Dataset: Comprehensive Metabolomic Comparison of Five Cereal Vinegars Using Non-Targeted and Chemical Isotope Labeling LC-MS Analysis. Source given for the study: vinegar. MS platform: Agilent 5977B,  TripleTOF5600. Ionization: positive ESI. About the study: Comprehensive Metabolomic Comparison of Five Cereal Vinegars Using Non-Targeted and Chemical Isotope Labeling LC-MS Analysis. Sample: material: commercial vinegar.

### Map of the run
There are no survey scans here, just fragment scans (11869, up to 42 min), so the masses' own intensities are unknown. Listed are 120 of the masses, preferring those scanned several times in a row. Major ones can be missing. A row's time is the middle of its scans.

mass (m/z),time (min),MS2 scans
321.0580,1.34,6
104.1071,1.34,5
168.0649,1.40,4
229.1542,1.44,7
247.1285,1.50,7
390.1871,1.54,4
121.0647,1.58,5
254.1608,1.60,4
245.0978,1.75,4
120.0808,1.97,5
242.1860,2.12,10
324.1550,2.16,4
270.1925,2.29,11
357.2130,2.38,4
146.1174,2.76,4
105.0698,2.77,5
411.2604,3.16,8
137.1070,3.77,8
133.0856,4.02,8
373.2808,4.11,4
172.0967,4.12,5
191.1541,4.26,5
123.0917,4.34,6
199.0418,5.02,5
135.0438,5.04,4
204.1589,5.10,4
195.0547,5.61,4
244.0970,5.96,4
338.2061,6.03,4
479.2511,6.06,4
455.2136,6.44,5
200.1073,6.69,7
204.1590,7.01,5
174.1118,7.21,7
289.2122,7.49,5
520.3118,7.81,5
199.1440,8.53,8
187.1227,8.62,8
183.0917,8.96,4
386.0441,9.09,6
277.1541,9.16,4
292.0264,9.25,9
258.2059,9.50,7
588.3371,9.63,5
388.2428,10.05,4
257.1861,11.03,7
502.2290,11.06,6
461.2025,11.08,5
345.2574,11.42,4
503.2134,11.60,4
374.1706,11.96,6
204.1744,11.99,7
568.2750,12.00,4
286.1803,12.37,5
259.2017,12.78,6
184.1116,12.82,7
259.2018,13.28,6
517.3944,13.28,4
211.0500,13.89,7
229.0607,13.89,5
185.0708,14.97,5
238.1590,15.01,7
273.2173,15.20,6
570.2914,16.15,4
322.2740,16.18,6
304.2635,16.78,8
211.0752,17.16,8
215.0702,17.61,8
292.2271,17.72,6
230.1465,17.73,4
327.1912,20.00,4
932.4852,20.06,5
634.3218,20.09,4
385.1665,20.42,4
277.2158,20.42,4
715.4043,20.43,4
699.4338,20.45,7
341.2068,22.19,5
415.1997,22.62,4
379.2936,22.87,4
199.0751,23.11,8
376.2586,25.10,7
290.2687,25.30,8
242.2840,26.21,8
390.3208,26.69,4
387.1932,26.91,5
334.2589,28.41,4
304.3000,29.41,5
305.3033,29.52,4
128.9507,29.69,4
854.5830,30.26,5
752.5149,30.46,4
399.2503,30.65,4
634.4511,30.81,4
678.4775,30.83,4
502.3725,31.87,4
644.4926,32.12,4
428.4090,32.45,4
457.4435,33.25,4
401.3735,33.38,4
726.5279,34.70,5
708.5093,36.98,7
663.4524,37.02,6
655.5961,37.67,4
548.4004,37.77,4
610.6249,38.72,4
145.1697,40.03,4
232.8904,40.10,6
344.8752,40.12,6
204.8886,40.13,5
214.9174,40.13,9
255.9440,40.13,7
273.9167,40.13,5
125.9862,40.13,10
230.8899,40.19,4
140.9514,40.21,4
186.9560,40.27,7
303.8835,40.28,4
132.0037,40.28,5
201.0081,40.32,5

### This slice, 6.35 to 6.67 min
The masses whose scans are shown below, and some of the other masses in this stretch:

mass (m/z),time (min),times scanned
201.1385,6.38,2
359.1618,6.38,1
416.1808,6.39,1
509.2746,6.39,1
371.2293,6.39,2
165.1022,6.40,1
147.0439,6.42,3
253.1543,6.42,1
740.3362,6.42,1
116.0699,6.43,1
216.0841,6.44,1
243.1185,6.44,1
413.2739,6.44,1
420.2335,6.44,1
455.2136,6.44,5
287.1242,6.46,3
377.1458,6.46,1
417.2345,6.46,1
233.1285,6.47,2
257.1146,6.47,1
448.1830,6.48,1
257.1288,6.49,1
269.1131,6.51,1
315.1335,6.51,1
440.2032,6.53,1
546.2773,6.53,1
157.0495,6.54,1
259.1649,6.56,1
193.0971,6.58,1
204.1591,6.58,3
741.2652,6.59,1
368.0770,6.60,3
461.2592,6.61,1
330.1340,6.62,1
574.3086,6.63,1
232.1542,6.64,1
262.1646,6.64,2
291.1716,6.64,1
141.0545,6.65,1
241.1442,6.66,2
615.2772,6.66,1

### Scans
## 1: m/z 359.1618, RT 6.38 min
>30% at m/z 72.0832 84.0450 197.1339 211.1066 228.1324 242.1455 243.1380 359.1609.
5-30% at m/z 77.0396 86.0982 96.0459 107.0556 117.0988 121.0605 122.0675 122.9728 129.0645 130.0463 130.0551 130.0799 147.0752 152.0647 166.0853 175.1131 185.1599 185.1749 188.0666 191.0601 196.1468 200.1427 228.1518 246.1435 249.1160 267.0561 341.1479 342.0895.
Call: Low-mass fragments fit 84.0450 C4H6NO+, 77.0396 C6H5+. Commonly read as 84.0450 (glutamate or glutamine fragment), though other structures fit. Formula: undetermined. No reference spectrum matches.

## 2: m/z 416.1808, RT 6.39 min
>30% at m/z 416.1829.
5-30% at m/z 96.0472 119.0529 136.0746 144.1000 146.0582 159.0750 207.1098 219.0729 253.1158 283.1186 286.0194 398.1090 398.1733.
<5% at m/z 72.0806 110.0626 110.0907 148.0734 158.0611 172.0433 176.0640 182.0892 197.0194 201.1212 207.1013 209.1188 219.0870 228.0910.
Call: Ion formula probably C21H26N3O6+. (p = 0.57).
Ranked candidates for C21H25N3O6 [M+H]+:
  Tyr-Phe-Ser, NC(Cc1ccc(O)cc1)C(=O)NC(Cc1ccccc1)C(=O)NC(CO)C(=O)O (0.09)
  Ala-Tyr-Tyr, CC(N)C(=O)NC(Cc1ccc(O)cc1)C(=O)NC(Cc1ccc(O)cc1)C(=O)O (0.08)
  Tyr-Ser-Phe, NC(Cc1ccc(O)cc1)C(=O)NC(CO)C(=O)NC(Cc1ccccc1)C(=O)O (0.07)
  Ser-Phe-Tyr, NC(CO)C(=O)NC(Cc1ccccc1)C(=O)NC(Cc1ccc(O)cc1)C(=O)O (0.05)
  Tyr-Tyr-Ala, CC(NC(=O)C(Cc1ccc(O)cc1)NC(=O)C(N)Cc1ccc(O)cc1)C(=O)O (0.04)
  not listed (0.67)
Peaks:
  m/z 416.1829 C21H26N3O6+ precursor
  m/z 398.1733 C21H24N3O5+ (loss of H2O)
  m/z 283.1186 C14H19O6+ (loss of C7H7N3)
  m/z 219.0870 C9H15O6+ (loss of C12H11N3)
  m/z 209.1188 C12H17O3+
  m/z 207.1013 C12H15O3+
  m/z 197.0194 C7H5N2O5+
  m/z 158.0611 C10H8NO+
  m/z 136.0746 C8H10NO+
  m/z 72.0806 C4H10N+

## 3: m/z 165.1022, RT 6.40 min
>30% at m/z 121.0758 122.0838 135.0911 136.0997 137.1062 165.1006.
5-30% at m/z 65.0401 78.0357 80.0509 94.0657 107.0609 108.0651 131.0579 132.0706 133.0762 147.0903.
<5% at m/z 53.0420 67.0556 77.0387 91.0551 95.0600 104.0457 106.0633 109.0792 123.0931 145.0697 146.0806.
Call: Ion C9H13N2O+, likely [M+H]+ of C9H12N2O; structure open. (p = 0.98).
Peaks:
  m/z 165.1006 C9H13N2O+ precursor
  m/z 137.1062 C8H13N2+ (loss of CO)
  m/z 135.0911 C8H11N2+ (loss of CH2O)
  m/z 121.0758 C7H9N2+ (loss of C2H4O)
  m/z 107.0609 C6H7N2+ (loss of C3H6O)
  m/z 95.0600 C5H7N2+ (loss of C4H6O)
  m/z 94.0657 C6H8N+ (loss of C3H5NO)
  m/z 77.0387 C6H5+ (loss of C3H8N2O)
  m/z 67.0556 C5H7+ (loss of C4H6N2O)

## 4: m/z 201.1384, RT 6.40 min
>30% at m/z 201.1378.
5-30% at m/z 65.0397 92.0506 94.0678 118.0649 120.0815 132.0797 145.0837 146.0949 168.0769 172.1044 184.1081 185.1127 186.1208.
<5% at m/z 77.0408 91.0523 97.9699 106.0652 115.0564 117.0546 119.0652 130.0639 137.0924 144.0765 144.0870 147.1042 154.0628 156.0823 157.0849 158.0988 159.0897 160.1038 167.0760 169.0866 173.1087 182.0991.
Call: Ion formula probably C13H17N2+.

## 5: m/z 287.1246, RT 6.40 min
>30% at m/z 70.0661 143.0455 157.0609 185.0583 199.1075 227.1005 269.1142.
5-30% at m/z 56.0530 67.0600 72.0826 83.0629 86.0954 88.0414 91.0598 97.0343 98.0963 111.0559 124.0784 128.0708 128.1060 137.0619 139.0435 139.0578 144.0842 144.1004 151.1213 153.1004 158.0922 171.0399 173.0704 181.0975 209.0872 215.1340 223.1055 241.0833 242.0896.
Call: Neutral losses: H2O to 269.1142. Low-mass fragments fit 111.0559 C5H7N2O+, 98.0963 C6H12N+, 86.0954 C5H12N+, 70.0661 C4H8N+. Commonly read as 70.0661 (proline immonium), though other structures fit. Formula: undetermined. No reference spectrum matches.

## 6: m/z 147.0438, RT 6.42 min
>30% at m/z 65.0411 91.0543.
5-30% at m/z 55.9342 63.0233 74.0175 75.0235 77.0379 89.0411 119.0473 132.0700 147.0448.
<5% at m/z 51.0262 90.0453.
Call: Ion formula C9H7O2+; adduct and structure open. This scan alone may not settle the call.

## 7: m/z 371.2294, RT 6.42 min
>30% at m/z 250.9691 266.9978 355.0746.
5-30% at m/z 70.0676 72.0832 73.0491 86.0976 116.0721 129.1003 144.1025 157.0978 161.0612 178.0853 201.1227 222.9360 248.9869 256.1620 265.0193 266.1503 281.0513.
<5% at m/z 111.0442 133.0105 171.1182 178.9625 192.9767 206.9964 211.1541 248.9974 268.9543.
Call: Likely siloxane background ion. (p = 0.95)

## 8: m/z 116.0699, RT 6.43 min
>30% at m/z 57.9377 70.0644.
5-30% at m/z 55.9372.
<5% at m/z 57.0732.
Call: Ion formula C5H10NO2+; adduct and structure open. Possibly formed in the source. (p = 1.00).
Peaks:
  m/z 70.0644 C4H8N+ (loss of CH2O2)

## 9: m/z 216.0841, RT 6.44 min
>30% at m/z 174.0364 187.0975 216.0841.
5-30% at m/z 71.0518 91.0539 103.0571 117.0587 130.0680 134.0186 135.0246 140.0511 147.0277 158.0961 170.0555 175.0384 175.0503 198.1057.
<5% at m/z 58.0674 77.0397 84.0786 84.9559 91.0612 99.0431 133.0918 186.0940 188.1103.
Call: Low-mass fragments fit 91.0539 C7H7+, 77.0397 C6H5+. Formula: undetermined. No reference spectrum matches.

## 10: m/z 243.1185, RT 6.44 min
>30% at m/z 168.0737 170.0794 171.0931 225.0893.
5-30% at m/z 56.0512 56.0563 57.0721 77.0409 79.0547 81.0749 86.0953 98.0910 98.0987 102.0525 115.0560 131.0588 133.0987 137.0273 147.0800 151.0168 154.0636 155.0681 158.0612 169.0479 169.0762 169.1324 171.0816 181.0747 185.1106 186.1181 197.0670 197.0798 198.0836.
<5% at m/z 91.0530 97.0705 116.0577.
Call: Low-mass fragments fit 79.0547 C6H7+. Formula: undetermined. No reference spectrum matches.

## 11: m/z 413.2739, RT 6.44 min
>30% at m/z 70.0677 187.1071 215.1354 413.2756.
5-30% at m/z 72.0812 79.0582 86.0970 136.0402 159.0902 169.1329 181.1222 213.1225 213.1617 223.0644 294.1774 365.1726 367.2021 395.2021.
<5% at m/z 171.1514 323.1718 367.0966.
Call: Low-mass fragments fit 86.0970 C5H12N+, 72.0812 C4H10N+. Commonly read as 86.0970 (leucine or isoleucine immonium), though other structures fit. Formula: undetermined. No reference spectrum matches.

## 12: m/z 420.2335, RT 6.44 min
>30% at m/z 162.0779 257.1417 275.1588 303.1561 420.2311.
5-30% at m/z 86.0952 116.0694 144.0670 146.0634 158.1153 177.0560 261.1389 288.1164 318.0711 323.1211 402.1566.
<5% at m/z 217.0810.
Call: Low-mass fragments fit 116.0694 C5H10NO2+, 86.0952 C5H12N+. Formula: undetermined. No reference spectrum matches.

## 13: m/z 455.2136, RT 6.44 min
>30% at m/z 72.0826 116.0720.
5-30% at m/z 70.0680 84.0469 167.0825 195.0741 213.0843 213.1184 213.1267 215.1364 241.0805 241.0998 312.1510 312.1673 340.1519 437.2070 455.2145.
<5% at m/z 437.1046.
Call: Ion formula probably C20H31N4O8+. This spectrum alone may not be enough to confirm it.

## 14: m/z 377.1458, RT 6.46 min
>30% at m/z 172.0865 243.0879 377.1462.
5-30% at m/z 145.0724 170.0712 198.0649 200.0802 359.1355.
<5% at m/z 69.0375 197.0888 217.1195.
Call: Neutral formula C17H20N4O6 ([M+H]+); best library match Riboflavin, SMILES Cc1cc2nc3c(=O)[nH]c(=O)nc-3n(CC(O)C(O)C(O)CO)c2cc1C.
Peaks:
  m/z 377.1462 C17H21N4O6+ precursor
  m/z 359.1355 C17H19N4O5+ (loss of H2O)
  m/z 198.0649 C11H8N3O+ (loss of C6H13NO5)
  m/z 172.0865 C10H10N3+

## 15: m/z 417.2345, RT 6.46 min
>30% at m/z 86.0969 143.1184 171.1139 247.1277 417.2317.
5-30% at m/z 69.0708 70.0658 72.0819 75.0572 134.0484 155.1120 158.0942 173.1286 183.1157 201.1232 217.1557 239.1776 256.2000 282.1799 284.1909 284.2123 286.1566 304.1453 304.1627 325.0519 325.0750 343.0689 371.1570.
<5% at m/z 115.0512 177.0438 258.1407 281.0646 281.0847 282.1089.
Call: Ion C18H33N4O7+, likely [M+H]+ of C18H32N4O7; structure open. (p = 0.93).
Peaks:
  m/z 417.2317 C18H33N4O7+ precursor
  m/z 286.1566 C16H20N3O2+
  m/z 282.1799 C14H24N3O3+ (loss of C4H9NO4)
  m/z 247.1277 C10H19N2O5+ (loss of C8H14N2O2)
  m/z 217.1557 C10H21N2O3+
  m/z 201.1232 C9H17N2O3+
  m/z 183.1157 C14H15+
  m/z 173.1286 C8H17N2O2+
  m/z 171.1139 C8H15N2O2+
  m/z 143.1184 C7H15N2O+
  m/z 86.0969 C5H12N+
  m/z 72.0819 C4H10N+
  m/z 70.0658 C4H8N+
  m/z 69.0708 C5H9+

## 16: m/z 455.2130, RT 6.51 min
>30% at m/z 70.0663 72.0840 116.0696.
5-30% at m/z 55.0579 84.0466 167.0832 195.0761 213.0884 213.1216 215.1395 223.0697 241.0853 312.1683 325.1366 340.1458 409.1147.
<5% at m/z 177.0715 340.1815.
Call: Ion C20H31N4O8+, likely [M+H]+ of C20H30N4O8; structure open. (p = 0.74).
Ranked candidates for C20H32N4O9 [M+H-H2O]+:
  CC(C)C(NC(=O)C(CCC(=O)O)NC(=O)C(N)CCC(=O)O)C(=O)N1CCCC1C(=O)O (in silico) (0.18)
  not listed (0.82)
Peaks:
  m/z 325.1366 C10H21N4O8+ (loss of C10H10)
  m/z 241.0853 C15H13O3+
  m/z 223.0697 C10H11N2O4+
  m/z 215.1395 C10H19N2O3+
  m/z 213.0884 C9H13N2O4+
  m/z 195.0761 C9H11N2O3+
  m/z 70.0663 C4H8N+

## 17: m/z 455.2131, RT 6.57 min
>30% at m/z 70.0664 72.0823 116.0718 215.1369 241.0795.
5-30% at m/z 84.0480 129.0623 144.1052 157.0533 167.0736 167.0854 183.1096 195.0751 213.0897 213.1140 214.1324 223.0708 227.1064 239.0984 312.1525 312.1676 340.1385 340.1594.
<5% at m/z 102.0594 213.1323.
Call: Ion C20H31N4O8+, likely [M+H]+ of C20H30N4O8; structure open. (p = 0.72).
Ranked candidates for C20H32N4O9 [M+H-H2O]+:
  CC(C)C(NC(=O)C(CCC(=O)O)NC(=O)C(N)CCC(=O)O)C(=O)N1CCCC1C(=O)O (in silico) (0.18)
  not listed (0.82)
Peaks:
  m/z 340.1385 C16H22NO7+ (loss of C4H9N3O)
  m/z 239.0984 C6H15N4O6+
  m/z 227.1064 C15H15O2+
  m/z 223.0708 C10H11N2O4+
  m/z 214.1324 C13H16N3+
  m/z 195.0751 C9H11N2O3+
  m/z 183.1096 C4H15N4O4+
  m/z 167.0854 C13H11+
  m/z 116.0718 C5H10NO2+
  m/z 70.0664 C4H8N+

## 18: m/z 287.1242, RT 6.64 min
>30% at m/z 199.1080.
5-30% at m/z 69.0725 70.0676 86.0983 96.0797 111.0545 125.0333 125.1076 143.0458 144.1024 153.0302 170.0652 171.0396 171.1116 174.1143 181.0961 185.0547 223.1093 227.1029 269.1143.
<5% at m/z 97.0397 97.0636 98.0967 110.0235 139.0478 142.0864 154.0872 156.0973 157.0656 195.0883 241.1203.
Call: Neutral losses: H2O to 269.1143, CH2O2 + H2O to 223.1093. Tentative formulas, best first: C12H19N2O6+, score 0.71. If right, neutral C12H18N2O6, [M+H]+. If C12H19N2O6+: assigned ions: 269.1143 C12H17N2O5+, 241.1203 C11H17N2O4+, 227.1029 C10H15N2O4+, 223.1093 C11H15N2O3+, 199.1080 C9H15N2O3+, 185.0547 C7H9N2O4+, 181.0961 C9H13N2O2+, 171.1116 C8H15N2O2+, 171.0396 C6H7N2O4+, 170.0652 C4H12NO6+, 157.0656 C11H9O+, 153.0302 C6H5N2O3+, 144.1024 C7H14NO2+, 143.0458 C5H7N2O3+, 125.1076 C7H13N2+, 111.0545 C5H7N2O+, 97.0636 C6H9O+, 96.0797 C6H10N+. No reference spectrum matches.

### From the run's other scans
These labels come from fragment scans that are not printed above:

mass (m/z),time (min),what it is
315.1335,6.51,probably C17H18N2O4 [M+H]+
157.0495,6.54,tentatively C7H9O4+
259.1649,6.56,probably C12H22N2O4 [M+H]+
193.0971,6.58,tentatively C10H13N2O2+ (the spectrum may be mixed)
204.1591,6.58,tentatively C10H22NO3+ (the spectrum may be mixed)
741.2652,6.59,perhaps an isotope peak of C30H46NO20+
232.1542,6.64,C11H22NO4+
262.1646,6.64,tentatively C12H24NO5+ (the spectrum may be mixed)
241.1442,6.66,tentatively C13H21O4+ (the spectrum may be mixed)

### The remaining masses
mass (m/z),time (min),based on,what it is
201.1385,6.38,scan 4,tentatively C13H17N2+
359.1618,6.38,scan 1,no label
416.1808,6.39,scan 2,tentatively C21H26N3O6+
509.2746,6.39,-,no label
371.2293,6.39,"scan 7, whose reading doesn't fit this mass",no label
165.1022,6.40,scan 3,probably C9H12N2O [M+H]+
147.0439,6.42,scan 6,probably C9H7O2+
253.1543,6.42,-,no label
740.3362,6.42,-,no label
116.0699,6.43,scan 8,C5H10NO2+
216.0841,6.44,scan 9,no label
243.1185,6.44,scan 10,no label
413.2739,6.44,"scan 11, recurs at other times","no label (perhaps background, or a peak's tail)"
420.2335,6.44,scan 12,no label
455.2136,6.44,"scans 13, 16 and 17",probably C20H30N4O8 [M+H]+
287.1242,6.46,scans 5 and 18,no label
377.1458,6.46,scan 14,"putatively Riboflavin, C17H20N4O6 [M+H]+"
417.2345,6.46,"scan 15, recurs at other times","probably C18H32N4O7 [M+H]+ (perhaps background, or a peak's tail)"
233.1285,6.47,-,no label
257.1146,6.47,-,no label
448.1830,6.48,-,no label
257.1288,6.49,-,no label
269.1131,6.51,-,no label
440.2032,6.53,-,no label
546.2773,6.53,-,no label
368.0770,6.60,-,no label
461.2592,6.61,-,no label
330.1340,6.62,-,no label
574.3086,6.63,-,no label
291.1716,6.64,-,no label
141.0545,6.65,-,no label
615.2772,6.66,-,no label